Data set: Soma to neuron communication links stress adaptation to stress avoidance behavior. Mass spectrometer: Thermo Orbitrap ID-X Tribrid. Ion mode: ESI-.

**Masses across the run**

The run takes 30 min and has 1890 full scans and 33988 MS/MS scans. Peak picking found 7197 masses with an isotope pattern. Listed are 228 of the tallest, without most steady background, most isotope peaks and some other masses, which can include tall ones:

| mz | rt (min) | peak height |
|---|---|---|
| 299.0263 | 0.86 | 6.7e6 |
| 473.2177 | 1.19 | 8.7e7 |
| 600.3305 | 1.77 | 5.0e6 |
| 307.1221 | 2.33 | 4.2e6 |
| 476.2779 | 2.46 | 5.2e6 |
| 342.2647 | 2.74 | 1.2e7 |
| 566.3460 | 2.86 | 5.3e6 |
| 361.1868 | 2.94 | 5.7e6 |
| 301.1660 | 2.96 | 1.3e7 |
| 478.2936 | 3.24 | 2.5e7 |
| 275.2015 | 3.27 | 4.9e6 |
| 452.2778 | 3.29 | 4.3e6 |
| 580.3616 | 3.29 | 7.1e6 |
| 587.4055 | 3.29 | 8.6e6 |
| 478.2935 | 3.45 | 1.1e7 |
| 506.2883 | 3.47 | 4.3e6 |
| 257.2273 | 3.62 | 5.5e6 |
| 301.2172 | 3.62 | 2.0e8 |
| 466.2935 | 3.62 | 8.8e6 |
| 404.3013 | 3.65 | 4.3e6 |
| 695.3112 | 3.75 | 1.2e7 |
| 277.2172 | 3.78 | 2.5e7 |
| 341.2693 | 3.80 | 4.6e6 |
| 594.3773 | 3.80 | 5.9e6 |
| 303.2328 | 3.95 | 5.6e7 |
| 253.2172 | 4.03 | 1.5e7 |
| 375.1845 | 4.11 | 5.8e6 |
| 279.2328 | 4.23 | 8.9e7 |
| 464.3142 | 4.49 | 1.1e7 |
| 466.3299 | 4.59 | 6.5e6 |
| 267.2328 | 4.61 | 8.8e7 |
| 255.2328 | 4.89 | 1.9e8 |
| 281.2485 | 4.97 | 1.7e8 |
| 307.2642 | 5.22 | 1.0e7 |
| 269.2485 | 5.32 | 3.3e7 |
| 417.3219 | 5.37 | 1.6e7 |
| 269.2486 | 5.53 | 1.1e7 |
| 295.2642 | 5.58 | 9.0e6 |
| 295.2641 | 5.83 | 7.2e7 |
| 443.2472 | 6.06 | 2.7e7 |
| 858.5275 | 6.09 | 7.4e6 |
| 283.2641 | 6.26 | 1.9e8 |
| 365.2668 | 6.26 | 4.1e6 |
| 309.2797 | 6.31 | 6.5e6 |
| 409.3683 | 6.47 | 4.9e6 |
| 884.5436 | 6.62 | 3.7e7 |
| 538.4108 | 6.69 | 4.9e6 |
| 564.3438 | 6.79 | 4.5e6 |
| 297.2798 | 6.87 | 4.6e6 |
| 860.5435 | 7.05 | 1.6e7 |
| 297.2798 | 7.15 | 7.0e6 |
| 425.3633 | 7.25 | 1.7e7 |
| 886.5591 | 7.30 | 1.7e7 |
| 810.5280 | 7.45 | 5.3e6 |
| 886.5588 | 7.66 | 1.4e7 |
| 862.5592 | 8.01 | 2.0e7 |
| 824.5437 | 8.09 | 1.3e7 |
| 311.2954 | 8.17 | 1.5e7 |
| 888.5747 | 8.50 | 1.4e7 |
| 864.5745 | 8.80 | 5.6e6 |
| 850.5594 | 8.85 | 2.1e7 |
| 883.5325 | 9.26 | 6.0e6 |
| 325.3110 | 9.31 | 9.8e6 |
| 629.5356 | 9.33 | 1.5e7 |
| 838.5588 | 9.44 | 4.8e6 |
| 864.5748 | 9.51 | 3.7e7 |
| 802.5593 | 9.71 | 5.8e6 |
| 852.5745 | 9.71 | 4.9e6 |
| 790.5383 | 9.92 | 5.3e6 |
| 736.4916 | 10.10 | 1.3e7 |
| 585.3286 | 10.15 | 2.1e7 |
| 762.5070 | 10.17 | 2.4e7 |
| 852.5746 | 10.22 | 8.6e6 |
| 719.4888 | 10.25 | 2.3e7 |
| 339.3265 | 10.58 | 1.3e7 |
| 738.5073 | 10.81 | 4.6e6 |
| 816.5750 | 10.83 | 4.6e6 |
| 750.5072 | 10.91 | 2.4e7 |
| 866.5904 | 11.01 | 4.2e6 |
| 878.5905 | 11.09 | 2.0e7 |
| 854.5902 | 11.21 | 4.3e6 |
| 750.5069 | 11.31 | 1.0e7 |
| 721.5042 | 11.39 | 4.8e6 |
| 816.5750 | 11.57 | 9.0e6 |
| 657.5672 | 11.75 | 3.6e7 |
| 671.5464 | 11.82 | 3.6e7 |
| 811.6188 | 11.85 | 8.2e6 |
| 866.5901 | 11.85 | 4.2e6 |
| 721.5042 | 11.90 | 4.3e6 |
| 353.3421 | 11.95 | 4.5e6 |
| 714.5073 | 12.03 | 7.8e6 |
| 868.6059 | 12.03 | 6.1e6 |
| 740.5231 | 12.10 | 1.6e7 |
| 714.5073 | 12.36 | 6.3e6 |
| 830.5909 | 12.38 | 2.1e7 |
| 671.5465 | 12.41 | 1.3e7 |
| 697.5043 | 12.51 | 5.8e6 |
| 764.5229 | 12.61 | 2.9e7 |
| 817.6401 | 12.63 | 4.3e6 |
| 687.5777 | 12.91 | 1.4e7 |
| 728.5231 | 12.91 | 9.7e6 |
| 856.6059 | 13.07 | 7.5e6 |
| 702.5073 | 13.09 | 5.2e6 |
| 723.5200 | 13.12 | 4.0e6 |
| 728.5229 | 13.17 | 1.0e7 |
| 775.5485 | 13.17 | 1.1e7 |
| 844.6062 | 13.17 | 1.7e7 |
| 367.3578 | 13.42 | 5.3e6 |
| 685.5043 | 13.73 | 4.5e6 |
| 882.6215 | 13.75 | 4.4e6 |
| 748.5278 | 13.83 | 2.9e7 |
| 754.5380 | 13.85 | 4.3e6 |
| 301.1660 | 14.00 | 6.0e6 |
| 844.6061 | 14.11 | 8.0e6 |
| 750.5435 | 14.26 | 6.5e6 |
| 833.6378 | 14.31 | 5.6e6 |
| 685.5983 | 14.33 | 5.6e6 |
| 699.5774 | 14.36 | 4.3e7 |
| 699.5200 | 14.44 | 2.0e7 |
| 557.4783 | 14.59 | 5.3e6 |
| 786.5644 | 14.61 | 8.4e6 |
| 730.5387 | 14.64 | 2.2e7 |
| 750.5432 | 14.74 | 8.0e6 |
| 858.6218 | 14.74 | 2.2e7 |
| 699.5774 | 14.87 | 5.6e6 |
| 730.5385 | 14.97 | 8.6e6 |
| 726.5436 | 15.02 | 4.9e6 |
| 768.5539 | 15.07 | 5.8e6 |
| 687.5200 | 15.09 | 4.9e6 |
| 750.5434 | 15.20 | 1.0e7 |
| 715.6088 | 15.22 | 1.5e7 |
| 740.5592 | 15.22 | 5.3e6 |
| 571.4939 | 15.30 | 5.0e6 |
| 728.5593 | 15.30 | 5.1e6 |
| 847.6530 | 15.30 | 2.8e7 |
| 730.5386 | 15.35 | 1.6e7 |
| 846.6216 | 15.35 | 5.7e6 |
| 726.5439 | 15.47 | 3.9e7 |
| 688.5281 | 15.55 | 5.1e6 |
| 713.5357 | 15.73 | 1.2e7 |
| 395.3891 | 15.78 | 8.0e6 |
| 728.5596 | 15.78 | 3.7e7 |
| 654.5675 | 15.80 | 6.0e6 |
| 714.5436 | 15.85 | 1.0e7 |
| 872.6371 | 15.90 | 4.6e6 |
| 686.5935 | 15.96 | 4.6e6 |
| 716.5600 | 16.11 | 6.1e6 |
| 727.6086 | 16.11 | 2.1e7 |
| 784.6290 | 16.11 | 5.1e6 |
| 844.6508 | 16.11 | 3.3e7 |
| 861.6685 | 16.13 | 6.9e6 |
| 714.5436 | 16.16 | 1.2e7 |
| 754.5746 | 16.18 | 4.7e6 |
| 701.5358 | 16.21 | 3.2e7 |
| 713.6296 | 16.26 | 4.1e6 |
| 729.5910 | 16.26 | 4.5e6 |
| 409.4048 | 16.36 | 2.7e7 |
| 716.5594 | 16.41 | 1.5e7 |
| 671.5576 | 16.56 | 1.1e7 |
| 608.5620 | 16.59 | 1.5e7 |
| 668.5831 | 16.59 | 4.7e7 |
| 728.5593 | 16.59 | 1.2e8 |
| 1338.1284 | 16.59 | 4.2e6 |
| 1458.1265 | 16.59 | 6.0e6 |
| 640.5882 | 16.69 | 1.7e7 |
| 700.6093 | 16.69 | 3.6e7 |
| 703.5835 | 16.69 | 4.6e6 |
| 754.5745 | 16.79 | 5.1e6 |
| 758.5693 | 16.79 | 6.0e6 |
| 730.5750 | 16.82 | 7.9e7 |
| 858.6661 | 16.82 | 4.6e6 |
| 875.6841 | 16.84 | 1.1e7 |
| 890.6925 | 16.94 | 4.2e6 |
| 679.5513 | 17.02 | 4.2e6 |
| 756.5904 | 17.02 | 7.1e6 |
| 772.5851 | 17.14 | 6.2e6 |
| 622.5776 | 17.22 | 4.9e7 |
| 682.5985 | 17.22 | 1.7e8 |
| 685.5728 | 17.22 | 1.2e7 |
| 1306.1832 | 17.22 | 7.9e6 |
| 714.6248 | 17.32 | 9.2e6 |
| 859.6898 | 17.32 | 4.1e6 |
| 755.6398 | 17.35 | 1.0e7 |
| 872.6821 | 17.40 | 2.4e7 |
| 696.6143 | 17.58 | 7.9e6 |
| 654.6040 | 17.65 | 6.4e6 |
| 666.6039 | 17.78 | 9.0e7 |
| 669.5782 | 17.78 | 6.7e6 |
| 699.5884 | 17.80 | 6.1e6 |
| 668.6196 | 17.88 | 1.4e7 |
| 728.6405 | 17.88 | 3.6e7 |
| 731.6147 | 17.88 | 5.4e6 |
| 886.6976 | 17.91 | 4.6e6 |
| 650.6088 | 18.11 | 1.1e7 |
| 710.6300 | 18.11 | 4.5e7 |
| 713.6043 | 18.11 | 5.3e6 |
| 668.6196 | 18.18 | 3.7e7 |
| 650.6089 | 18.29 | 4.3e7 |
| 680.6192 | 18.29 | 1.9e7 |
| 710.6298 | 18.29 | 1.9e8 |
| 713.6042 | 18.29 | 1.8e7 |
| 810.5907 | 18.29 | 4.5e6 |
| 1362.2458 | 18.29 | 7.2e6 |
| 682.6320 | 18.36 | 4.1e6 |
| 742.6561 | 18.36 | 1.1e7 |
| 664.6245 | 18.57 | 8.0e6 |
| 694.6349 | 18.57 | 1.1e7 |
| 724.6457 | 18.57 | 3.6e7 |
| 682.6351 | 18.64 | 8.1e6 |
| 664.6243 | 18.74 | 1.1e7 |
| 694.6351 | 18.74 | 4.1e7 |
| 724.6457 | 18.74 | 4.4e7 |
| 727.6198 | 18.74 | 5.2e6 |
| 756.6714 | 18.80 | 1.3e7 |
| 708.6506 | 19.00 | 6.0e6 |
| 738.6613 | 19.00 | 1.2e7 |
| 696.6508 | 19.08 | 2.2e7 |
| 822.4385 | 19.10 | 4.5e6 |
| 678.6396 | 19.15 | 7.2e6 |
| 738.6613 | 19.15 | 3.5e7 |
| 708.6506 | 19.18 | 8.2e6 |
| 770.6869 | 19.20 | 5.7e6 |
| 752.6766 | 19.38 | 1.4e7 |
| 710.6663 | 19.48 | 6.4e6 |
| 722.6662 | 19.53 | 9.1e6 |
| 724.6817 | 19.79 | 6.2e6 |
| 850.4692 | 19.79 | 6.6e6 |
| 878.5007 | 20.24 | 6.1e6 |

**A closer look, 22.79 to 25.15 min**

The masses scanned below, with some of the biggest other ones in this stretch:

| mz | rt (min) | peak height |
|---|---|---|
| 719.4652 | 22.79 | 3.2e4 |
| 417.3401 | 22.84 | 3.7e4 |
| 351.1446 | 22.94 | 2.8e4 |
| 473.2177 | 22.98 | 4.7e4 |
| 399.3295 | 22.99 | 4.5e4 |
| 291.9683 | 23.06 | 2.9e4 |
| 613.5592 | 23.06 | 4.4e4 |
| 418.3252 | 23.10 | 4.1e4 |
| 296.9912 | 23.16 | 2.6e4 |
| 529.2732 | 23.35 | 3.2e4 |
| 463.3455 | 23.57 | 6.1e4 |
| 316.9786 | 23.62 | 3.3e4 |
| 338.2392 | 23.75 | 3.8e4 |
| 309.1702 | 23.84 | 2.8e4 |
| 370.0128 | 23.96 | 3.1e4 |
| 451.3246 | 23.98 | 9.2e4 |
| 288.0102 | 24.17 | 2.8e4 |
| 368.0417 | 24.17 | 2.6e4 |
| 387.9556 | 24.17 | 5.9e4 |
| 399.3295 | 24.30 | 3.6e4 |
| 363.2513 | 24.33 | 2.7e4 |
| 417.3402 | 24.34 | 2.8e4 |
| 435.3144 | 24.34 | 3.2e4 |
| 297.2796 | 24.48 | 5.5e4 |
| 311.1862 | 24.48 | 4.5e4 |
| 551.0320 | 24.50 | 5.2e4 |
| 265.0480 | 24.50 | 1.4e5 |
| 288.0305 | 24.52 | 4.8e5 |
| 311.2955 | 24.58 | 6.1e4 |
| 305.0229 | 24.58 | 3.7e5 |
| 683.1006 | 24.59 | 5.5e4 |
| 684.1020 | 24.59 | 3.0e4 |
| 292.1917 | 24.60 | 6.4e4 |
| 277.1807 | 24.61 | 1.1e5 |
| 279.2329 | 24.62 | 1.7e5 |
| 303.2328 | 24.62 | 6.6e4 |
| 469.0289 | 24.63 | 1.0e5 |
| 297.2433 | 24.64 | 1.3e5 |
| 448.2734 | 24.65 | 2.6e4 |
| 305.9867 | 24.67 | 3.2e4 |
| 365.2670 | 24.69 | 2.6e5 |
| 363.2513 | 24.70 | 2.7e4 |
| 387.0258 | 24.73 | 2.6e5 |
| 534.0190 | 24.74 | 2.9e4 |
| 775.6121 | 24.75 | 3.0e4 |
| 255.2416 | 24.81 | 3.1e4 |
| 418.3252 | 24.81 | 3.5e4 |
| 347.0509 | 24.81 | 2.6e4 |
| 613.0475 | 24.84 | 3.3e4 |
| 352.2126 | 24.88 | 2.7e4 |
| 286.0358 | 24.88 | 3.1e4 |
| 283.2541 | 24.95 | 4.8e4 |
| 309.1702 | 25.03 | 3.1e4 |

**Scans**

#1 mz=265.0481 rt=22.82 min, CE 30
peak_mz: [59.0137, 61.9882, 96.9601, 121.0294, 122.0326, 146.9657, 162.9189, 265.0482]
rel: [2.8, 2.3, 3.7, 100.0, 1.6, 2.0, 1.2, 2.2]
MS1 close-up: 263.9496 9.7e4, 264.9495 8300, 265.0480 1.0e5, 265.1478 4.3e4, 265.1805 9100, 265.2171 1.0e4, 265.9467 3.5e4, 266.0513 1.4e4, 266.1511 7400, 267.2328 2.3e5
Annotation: Formula candidates: C9H14O7P- 0.76. If right, neutral C9H15O7P, [M-H]-.

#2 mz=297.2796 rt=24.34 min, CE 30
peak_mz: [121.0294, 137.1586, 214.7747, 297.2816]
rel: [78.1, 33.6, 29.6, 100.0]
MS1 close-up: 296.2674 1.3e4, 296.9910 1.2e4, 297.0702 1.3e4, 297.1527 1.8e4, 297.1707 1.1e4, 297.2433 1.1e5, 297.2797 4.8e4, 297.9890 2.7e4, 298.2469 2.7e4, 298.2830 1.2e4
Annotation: Ion formula probably C19H37O2-. The spectrum may be mixed.

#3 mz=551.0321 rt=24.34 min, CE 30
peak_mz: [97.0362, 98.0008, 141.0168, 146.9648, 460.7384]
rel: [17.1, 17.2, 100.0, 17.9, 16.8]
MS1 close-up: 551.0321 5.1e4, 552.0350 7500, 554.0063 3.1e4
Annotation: Reads as salt cluster ion (C14H21O14Na6-). A better scan would help confirm this. Estimated probability 0.92.

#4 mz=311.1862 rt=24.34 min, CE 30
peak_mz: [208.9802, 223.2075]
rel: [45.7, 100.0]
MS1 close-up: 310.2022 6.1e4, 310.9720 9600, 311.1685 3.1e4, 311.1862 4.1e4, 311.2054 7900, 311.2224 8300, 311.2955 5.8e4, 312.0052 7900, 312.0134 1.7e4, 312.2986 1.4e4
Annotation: Ion formula probably C17H27O5-. A better scan would help confirm this. Estimated probability 0.90. The spectrum may be mixed.
Peak formulas, by exact mass: m/z 223.2075 C15H27O-

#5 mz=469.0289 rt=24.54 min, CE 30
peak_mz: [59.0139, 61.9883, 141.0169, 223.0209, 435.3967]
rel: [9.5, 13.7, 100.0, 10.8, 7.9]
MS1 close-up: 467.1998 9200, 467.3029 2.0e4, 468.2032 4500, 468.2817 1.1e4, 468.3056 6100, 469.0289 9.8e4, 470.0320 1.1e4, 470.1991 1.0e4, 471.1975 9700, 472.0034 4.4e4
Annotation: Reads as salt cluster ion (C12H18O12Na5-). Estimated probability 0.92.

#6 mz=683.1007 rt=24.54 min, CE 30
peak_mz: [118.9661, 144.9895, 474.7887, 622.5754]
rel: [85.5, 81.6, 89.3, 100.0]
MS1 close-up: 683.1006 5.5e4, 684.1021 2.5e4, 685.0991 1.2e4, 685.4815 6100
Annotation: Likely inorganic or metal-containing ion. Estimated probability 0.65.

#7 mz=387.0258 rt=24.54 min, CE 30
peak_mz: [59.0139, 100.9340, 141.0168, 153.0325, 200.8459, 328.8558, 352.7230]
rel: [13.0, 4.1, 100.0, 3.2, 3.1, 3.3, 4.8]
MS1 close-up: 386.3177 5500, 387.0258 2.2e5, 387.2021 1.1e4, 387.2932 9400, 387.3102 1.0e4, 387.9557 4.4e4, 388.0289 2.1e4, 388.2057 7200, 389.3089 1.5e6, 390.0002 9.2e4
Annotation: Reads as salt cluster ion (C10H15O10Na4-). Estimated probability 0.86.

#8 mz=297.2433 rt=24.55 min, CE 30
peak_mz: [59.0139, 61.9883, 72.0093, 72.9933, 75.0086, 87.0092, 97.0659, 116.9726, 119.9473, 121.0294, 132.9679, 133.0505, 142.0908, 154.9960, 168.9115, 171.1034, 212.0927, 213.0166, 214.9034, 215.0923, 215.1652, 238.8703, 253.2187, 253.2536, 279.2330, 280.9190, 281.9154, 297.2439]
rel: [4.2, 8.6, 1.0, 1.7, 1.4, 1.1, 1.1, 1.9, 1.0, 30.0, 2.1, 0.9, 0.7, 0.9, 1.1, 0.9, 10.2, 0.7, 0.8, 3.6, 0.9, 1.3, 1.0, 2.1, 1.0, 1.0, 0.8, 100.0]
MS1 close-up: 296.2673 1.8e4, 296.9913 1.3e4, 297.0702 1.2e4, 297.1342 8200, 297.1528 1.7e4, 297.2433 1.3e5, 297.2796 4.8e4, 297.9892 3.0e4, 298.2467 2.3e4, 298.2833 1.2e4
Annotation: The ion is C18H33O3-. The spectrum may be mixed.

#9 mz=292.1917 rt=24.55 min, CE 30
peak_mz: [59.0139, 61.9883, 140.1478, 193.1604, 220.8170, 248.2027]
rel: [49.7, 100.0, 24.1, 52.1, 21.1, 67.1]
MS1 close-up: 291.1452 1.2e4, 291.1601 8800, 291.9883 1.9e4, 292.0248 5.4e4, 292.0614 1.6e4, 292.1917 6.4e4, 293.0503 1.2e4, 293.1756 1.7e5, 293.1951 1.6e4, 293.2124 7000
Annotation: Ion formula probably C17H26NO3-. This ion alone may not settle the call. Estimated probability 0.68. The spectrum may be mixed.
Peak formulas, by exact mass: m/z 248.2027 C16H26NO-; m/z 193.1604 C13H21O-; m/z 59.0139 C2H3O2-

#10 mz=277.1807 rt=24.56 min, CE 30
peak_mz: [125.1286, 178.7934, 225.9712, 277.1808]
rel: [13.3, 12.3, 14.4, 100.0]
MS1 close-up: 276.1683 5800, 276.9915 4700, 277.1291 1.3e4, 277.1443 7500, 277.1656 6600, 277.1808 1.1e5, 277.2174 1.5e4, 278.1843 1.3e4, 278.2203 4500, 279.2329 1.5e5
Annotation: Ion formula probably C17H25O3-. A better scan would help confirm this.

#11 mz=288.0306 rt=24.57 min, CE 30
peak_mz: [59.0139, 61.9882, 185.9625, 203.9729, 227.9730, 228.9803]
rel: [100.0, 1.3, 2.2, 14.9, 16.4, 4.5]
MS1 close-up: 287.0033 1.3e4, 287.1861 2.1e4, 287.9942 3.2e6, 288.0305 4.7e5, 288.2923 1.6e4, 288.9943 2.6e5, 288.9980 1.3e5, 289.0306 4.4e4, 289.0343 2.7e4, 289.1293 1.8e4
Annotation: Formula candidates: C7H15NO7PS- 0.10. The spectrum may be mixed.

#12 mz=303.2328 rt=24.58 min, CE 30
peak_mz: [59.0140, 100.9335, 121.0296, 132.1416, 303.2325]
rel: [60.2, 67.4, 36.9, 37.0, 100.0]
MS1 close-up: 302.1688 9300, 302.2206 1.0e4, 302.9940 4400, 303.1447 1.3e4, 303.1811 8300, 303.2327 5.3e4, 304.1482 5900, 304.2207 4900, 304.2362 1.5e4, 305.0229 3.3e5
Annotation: Ion formula probably C20H31O2-.

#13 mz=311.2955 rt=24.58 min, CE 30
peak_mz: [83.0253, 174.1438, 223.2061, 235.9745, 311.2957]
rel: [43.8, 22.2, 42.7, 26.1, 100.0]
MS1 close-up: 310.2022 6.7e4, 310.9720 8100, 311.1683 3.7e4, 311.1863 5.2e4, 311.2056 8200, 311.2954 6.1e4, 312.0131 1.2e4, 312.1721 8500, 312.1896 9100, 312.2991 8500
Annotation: Likely formula C20H40O2 ([M-H]-, ion C20H39O2-). The spectrum may be mixed.

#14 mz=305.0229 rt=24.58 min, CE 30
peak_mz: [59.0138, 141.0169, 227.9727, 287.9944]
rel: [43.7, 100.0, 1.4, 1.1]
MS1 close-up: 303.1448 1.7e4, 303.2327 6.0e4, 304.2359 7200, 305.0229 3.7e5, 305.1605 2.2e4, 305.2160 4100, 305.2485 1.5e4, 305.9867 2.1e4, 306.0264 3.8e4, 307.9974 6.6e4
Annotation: Reads as salt cluster ion (C8H12O8Na3-). Estimated probability 0.97.

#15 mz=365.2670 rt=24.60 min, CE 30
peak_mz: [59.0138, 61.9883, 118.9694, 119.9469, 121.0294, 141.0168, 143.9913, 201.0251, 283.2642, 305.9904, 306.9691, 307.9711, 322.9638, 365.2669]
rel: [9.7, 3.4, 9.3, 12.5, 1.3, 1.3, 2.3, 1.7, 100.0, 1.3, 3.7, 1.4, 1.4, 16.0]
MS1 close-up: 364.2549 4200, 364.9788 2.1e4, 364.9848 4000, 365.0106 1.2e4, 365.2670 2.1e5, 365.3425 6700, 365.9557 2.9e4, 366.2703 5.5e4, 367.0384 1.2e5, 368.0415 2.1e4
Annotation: Ion formula probably C20H38NaO4-. This ion alone may not settle the call. Estimated probability 0.72.
Peak formulas, by exact mass: m/z 365.2669 precursor; m/z 283.2642 C18H35O2-; m/z 59.0138 C2H3O2-

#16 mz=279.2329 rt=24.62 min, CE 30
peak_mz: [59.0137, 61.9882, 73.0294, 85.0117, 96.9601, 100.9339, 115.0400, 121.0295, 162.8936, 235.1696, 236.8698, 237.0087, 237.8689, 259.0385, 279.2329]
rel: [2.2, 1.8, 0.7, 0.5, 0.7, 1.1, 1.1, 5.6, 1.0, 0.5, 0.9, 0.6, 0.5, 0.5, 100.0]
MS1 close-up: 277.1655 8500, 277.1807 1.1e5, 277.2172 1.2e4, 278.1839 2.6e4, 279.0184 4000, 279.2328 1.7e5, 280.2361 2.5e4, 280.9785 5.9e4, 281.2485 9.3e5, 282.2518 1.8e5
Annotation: The ion is C18H31O2-.

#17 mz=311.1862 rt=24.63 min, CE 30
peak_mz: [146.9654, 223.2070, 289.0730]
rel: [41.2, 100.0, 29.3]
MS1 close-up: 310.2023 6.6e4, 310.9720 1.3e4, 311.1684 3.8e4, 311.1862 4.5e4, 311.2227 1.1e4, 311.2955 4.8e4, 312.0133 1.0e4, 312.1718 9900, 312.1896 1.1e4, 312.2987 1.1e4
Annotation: Ion formula probably C17H27O5-. Estimated probability 0.66. The spectrum may be mixed.
Peak formulas, by exact mass: m/z 223.2070 C15H27O-

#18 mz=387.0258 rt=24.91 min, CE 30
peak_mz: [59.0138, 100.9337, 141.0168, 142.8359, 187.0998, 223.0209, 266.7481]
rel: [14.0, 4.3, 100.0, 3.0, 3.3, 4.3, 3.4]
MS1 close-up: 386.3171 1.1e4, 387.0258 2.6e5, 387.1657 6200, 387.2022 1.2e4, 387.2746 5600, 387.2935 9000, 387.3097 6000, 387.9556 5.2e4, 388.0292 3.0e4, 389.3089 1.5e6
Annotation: Reads as salt cluster ion (C10H15O10Na4-). Estimated probability 0.86.

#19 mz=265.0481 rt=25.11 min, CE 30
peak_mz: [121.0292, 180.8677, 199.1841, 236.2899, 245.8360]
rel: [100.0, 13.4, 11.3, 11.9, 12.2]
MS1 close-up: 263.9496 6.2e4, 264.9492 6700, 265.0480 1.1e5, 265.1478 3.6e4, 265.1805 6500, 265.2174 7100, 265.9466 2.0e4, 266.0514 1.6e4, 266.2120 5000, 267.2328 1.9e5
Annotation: Formula candidates: C9H14O7P- 0.81. If right, neutral C9H15O7P, [M-H]-.

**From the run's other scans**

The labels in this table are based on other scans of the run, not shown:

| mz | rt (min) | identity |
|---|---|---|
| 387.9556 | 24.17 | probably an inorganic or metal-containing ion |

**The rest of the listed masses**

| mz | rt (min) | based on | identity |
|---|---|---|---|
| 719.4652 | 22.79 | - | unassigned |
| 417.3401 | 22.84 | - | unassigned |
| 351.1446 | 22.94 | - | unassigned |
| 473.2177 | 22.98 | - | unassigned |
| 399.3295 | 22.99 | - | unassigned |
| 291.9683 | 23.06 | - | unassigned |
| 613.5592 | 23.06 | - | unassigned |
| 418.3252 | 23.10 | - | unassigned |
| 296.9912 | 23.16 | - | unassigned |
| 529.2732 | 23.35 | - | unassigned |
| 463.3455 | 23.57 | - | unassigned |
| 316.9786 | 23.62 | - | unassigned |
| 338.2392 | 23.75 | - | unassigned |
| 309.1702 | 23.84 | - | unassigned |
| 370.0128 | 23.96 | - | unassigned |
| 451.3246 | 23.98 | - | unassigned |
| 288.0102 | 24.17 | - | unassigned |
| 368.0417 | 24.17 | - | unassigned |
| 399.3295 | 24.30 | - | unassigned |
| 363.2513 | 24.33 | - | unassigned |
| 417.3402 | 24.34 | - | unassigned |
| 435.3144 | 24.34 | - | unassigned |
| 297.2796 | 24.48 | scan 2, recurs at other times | tentatively C19H37O2- (the spectrum may be mixed) (perhaps background, or a peak's tail) |
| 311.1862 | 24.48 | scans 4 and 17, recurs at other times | tentatively C17H27O5- (the spectrum may be mixed) (perhaps background, or a peak's tail) |
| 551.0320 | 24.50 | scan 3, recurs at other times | probably a salt cluster ion (perhaps background, or a peak's tail) |
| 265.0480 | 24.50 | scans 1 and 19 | unassigned |
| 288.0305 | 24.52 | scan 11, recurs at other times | unassigned (perhaps background, or a peak's tail) |
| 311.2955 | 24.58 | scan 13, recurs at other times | probably C20H40O2 [M-H]- (the spectrum may be mixed) (perhaps background, or a peak's tail) |
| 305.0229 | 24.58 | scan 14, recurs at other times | probably a salt cluster ion (perhaps background, or a peak's tail) |
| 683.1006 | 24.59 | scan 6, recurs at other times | probably an inorganic or metal-containing ion (perhaps background, or a peak's tail) |
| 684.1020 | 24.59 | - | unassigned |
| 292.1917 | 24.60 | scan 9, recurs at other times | tentatively C17H26NO3- (the spectrum may be mixed) (perhaps background, or a peak's tail) |
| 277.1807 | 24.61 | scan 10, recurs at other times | tentatively C17H25O3- (perhaps background, or a peak's tail) |
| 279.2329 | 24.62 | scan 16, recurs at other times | probably C18H31O2- (perhaps background, or a peak's tail) |
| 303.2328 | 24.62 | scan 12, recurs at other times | tentatively C20H31O2- (perhaps background, or a peak's tail) |
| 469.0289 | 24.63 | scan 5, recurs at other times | probably a salt cluster ion (perhaps background, or a peak's tail) |
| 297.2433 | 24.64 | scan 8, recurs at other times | probably C18H33O3- (the spectrum may be mixed) (perhaps background, or a peak's tail) |
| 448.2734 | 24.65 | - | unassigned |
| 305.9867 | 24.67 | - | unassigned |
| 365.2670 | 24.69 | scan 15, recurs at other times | tentatively C20H38NaO4- (perhaps background, or a peak's tail) |
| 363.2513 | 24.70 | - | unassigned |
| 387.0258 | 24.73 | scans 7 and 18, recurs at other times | probably a salt cluster ion (perhaps background, or a peak's tail) |
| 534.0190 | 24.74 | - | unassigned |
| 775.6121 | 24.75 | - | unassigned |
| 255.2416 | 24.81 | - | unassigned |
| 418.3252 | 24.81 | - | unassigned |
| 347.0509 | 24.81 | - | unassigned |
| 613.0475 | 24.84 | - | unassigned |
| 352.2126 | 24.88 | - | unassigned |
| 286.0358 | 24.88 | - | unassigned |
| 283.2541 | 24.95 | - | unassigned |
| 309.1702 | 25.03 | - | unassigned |